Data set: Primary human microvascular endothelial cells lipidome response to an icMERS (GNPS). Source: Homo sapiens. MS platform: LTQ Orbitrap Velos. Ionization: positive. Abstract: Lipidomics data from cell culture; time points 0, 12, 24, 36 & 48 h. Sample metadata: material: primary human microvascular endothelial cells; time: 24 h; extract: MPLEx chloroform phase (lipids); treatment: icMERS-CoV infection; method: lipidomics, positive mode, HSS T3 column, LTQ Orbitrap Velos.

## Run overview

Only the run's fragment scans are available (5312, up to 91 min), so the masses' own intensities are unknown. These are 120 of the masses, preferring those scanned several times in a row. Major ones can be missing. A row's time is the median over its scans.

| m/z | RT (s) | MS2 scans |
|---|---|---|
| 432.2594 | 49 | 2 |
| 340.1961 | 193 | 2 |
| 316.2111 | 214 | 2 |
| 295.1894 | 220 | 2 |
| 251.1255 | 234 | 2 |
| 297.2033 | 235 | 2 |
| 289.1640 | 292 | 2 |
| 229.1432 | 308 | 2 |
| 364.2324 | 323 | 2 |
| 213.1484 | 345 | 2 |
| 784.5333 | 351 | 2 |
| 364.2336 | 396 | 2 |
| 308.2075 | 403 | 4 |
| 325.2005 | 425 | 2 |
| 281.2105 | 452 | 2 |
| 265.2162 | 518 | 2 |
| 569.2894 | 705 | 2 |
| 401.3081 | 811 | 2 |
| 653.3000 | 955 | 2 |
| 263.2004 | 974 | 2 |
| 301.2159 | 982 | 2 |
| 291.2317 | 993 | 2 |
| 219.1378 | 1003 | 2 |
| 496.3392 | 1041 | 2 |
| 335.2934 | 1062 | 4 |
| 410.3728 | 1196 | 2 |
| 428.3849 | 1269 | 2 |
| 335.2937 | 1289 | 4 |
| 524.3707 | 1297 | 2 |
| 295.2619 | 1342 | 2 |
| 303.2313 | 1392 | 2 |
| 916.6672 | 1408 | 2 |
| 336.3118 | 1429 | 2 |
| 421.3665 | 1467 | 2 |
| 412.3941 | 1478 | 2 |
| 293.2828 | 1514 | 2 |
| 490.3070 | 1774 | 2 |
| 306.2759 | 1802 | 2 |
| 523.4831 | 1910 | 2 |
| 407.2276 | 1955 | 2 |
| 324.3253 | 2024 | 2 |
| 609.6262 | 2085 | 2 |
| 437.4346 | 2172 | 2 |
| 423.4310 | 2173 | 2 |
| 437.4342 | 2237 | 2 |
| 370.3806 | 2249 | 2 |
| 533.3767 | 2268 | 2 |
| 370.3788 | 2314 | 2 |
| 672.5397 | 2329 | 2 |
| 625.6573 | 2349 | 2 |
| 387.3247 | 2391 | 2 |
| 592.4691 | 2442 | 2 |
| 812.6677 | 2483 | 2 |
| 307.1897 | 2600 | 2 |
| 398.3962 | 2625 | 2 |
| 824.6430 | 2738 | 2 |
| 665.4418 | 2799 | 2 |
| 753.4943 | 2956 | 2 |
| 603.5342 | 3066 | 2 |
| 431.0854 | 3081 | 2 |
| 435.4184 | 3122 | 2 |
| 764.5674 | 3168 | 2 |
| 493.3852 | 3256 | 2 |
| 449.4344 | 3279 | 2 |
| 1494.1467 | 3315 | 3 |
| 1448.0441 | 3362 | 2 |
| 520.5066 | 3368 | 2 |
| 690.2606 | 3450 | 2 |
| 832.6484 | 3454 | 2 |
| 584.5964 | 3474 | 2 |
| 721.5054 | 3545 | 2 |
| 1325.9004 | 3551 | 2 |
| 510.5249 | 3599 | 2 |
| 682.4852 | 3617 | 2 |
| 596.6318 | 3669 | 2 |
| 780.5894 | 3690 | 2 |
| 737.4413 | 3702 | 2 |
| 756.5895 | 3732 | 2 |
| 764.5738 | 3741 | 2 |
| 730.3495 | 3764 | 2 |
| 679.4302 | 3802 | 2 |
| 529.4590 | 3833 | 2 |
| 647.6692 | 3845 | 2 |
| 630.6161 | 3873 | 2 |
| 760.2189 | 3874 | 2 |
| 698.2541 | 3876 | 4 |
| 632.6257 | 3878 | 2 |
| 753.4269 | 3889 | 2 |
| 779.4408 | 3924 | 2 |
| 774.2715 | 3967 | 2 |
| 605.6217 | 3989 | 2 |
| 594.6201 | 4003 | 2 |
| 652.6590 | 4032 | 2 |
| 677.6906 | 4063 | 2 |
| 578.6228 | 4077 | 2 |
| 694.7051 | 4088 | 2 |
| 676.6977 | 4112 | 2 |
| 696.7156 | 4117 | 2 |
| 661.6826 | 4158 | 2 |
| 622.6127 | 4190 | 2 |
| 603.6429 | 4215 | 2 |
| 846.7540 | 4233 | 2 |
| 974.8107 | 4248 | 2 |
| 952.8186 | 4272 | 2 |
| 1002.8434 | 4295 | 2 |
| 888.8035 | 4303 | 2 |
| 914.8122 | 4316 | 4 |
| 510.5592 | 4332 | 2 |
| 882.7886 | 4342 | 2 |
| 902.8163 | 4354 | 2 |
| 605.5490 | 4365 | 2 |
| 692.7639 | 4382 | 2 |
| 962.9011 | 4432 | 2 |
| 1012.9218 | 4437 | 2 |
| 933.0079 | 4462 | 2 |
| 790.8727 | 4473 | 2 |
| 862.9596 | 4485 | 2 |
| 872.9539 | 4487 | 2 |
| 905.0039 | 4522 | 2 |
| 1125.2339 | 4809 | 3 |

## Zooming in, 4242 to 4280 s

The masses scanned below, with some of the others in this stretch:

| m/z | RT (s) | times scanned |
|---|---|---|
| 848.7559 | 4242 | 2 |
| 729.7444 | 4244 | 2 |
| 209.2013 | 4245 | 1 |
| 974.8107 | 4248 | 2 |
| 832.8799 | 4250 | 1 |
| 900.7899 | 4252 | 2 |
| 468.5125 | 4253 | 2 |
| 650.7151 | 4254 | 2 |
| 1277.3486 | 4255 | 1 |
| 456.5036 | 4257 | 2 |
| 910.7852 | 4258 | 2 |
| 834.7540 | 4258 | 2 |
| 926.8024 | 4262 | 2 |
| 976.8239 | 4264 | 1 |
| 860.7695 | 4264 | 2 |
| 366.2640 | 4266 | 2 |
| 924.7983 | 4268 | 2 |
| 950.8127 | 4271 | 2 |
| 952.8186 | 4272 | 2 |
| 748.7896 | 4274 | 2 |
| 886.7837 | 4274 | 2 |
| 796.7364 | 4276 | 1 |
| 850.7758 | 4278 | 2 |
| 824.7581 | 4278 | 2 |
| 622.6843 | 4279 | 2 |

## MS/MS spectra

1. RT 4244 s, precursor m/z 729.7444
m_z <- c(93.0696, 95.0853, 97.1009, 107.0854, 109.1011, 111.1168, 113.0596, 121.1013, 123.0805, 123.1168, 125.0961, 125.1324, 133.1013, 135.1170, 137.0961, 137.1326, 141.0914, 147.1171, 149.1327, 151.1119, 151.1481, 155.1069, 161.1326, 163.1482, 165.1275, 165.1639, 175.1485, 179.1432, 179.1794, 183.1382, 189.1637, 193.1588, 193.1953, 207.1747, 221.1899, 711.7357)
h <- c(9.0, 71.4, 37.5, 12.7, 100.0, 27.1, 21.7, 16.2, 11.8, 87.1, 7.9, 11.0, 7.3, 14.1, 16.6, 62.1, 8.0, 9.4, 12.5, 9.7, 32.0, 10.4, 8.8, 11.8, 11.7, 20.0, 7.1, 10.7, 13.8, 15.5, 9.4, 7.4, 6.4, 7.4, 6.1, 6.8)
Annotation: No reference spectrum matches. Ranked ion formulas (unconfirmed): C50H97O2+ 0.80. If right, neutral C50H96O2, [M+H]+. Under C50H97O2+: assigned product ions: 711.7357 C50H95O+, 221.1899 C15H25O+, 207.1747 C14H23O+, 193.1953 C14H25+, 193.1588 C13H21O+, 189.1637 C14H21+, 183.1382 C11H19O2+, 179.1794 C13H23+, 179.1432 C12H19O+, 175.1485 C13H19+, 165.1639 C12H21+, 165.1275 C11H17O+, 163.1482 C12H19+, 161.1326 C12H17+, 155.1069 C9H15O2+, 151.1481 C11H19+, 151.1119 C10H15O+, 149.1327 C11H17+, 147.1171 C11H15+, 141.0914 C8H13O2+, 137.1326 C10H17+, 137.0961 C9H13O+, 135.1170 C10H15+, 133.1013 C10H13+, 125.1324 C9H17+, 125.0961 C8H13O+, 123.1168 C9H15+, 123.0805 C8H11O+, 121.1013 C9H13+, 113.0596 C6H9O2+, 111.1168 C8H15+, 109.1011 C8H13+, 107.0854 C8H11+, 97.1009 C7H13+, 95.0853 C7H11+, 93.0696 C7H9+.

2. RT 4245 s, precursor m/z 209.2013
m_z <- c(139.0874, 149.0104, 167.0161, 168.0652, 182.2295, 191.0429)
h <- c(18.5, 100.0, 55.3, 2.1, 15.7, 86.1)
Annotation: Composition C13H25N2+; not identified further. This scan alone may not settle the call. Some main peaks are unassigned, so the spectrum may be mixed.

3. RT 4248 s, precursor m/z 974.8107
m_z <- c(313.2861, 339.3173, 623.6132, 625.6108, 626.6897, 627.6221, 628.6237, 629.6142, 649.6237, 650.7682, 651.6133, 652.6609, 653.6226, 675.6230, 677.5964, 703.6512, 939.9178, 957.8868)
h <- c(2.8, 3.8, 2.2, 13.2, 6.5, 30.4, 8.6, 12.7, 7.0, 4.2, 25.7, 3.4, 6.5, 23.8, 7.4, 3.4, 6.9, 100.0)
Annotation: Tentative composition C63H108NO6+. This scan alone may not settle the call.

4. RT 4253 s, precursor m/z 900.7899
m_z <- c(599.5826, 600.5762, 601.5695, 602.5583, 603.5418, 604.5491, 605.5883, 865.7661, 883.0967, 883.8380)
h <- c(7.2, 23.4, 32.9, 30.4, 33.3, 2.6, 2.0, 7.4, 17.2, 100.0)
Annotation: Composition C57H104NO6+; not identified further. What was isolated is the M+2 isotope of that ion.

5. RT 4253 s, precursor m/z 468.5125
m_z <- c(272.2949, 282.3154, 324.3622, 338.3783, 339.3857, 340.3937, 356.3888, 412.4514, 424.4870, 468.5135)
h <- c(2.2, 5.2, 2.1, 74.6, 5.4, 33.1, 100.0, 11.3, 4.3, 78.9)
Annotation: Ion C31H66NO+, likely [M]+ of C31H66NO; structure open.
Peaks: 282.3154: C19H40N+ (loss of C12H26O); 338.3783: C23H48N+ (loss of C8H18O); 340.3937: C23H50N+ (loss of C8H16O); 356.3888: C23H50NO+ (loss of C8H16); 412.4514: C27H58NO+ (loss of C4H8); 424.4870: C29H62N+ (loss of C2H4O); 468.5135: precursor

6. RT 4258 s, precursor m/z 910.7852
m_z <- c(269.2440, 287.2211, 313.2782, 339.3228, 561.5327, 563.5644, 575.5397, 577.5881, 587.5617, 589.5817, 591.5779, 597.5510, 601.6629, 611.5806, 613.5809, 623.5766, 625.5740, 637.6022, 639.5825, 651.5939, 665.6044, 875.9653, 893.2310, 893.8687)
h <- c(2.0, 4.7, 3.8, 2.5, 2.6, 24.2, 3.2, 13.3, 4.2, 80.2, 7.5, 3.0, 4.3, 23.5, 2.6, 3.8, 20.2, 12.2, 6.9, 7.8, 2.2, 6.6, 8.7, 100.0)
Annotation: Tentative composition C58H104NO6+.
Peaks: 287.2211: C16H31O4+; 587.5617: C36H75O5+; 601.6629: C43H85+; 625.5740: C39H77O5+; 651.5939: C41H79O5+

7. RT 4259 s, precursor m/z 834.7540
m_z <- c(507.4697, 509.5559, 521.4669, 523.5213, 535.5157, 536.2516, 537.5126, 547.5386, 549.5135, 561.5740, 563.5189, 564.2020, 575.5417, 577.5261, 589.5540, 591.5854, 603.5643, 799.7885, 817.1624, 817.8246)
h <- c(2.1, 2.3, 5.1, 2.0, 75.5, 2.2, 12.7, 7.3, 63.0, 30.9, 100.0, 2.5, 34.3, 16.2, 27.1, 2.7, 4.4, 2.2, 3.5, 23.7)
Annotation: Composition C52H100NO6+; not identified further. This scan alone may not settle the call.

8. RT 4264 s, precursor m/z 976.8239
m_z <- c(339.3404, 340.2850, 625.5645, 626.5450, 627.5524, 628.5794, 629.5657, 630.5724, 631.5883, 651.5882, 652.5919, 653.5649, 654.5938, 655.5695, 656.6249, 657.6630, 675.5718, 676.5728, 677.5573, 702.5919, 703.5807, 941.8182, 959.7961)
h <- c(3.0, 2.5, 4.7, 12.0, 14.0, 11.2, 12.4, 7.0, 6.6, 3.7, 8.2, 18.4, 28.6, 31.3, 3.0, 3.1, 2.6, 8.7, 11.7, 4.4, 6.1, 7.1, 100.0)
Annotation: Tentative composition C63H108NO6+. What was isolated is the M+2 isotope of that ion.

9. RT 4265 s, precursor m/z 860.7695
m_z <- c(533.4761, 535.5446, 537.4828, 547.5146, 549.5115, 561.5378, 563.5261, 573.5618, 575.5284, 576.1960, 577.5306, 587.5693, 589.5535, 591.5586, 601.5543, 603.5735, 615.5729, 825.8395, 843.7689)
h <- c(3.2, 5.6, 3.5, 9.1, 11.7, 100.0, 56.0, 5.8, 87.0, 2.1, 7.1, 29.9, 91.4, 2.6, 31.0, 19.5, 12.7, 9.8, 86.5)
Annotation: Tentative composition C54H102NO6+.
Peaks: 535.5446: C36H71O2+; 573.5618: C39H73O2+; 575.5284: C37H69NO3+•; 589.5535: C39H73O3+; 601.5543: C40H73O3+; 603.5735: C40H75O3+; 615.5729: C41H75O3+; 843.7689: C54H101NO5+•

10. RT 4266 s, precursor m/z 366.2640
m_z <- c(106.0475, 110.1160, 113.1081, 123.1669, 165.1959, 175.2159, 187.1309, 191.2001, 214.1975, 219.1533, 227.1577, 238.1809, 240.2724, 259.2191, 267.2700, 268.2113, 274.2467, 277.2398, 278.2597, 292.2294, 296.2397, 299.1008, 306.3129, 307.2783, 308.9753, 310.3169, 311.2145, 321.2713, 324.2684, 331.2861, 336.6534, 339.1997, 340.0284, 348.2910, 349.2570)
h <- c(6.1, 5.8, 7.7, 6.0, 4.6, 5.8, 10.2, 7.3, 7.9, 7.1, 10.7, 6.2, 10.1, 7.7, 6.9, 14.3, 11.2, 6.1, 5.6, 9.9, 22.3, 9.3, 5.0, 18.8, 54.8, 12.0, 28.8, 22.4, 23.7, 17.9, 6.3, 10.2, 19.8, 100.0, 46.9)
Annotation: Tentative composition C21H36NO4+. This scan alone may not settle the call.

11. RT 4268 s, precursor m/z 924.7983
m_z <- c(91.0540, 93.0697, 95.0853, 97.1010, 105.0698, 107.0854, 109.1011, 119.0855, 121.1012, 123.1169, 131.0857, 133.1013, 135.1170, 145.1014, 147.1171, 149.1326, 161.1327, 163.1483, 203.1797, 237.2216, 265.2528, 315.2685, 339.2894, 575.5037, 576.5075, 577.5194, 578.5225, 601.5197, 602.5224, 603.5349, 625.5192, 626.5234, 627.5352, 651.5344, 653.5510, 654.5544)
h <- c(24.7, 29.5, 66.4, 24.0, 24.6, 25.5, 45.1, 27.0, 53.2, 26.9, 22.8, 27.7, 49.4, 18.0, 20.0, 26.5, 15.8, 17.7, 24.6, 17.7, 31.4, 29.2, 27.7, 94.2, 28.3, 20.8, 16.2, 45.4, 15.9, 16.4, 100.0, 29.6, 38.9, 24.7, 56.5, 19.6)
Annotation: triacylglycerol; TG 56:6; C59H102O6; [M+NH4]+.
Peaks: 91.0540: C7H7+; 93.0697: C7H9+; 95.0853: C7H11+; 97.1010: C7H13+; 105.0698: C8H9+; 107.0854: C8H11+; 109.1011: C8H13+; 119.0855: C9H11+; 121.1012: C9H13+; 123.1169: C9H15+; 131.0857: C10H11+; 133.1013: C10H13+; 135.1170: C10H15+; 145.1014: C11H13+; 147.1171: C11H15+; 149.1326: C11H17+; 161.1327: C12H17+; 163.1483: C12H19+; 203.1797: C15H23+; 237.2216: C16H29O+; 265.2528: C18H33O+; 315.2685: C22H35O+; 339.2894: C21H39O3+; 575.5037: C37H67O4+; 577.5194: C37H69O4+; 601.5197: C39H69O4+; 603.5349: C39H71O4+; 625.5192: C41H69O4+; 627.5352: C41H71O4+; 651.5344: C43H71O4+; 653.5510: C43H73O4+

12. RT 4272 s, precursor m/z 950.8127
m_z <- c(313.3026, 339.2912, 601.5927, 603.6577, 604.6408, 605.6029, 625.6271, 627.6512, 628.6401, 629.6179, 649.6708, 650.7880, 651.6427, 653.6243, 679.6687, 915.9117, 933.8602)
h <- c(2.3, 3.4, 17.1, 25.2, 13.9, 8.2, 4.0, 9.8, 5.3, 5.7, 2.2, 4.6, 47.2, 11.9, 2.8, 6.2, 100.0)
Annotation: Tentative composition C61H108NO6+.

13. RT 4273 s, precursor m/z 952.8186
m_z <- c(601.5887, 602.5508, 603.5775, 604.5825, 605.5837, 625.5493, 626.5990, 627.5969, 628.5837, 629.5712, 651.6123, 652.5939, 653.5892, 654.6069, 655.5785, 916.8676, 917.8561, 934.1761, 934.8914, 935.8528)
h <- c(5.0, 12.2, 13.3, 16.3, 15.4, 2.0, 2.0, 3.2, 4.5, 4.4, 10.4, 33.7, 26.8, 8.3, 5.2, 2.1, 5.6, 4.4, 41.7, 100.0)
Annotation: Tentative composition C61H108NO6+. What was isolated is the M+2 isotope of that ion.

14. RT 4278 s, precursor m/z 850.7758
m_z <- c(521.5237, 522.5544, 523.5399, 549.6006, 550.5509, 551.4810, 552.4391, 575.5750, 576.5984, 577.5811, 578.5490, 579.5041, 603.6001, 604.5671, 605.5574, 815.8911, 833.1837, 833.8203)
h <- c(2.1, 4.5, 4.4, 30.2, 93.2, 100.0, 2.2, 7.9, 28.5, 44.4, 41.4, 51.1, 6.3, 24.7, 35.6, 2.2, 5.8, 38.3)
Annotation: Tentative composition C53H102NO6+. What was isolated is the M+2 isotope of that ion.

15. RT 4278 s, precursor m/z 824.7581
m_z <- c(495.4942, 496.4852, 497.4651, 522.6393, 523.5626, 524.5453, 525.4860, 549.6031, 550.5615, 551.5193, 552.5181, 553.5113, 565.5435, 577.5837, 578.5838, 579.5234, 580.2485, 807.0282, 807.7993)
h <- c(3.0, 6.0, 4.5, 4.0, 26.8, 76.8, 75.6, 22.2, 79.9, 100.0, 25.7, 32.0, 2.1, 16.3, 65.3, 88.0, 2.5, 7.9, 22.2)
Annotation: Tentative composition C51H100NO6+. What was isolated is the M+2 isotope of that ion.

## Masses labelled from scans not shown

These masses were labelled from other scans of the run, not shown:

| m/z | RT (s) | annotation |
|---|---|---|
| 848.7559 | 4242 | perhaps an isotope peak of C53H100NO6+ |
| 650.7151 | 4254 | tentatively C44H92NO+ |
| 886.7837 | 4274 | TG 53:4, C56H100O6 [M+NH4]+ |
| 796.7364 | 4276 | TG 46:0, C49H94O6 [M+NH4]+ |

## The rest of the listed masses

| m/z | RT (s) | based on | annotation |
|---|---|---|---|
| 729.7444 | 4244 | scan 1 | unassigned |
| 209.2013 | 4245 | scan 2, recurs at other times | probably C13H25N2+ (the spectrum may be mixed) (perhaps background, or a peak's tail) |
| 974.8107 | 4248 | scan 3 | tentatively C63H108NO6+ |
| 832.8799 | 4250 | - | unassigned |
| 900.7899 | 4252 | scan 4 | perhaps an isotope peak of C57H104NO6+ |
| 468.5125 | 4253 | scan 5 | probably C31H66NO [M]+ |
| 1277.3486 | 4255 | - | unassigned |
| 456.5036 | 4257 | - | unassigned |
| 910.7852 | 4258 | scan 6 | tentatively C58H104NO6+ |
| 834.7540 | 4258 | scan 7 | probably C52H100NO6+ |
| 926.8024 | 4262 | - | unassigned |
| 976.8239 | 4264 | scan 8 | perhaps an isotope peak of C63H108NO6+ |
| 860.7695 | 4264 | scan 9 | tentatively C54H102NO6+ |
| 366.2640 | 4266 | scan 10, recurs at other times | tentatively C21H36NO4+ (perhaps background, or a peak's tail) |
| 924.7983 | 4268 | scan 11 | TG 56:6, C59H102O6 [M+NH4]+ |
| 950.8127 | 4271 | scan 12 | tentatively C61H108NO6+ |
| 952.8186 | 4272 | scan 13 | perhaps an isotope peak of C61H108NO6+ |
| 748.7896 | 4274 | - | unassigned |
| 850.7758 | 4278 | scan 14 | perhaps an isotope peak of C53H102NO6+ |
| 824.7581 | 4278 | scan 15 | perhaps an isotope peak of C51H100NO6+ |
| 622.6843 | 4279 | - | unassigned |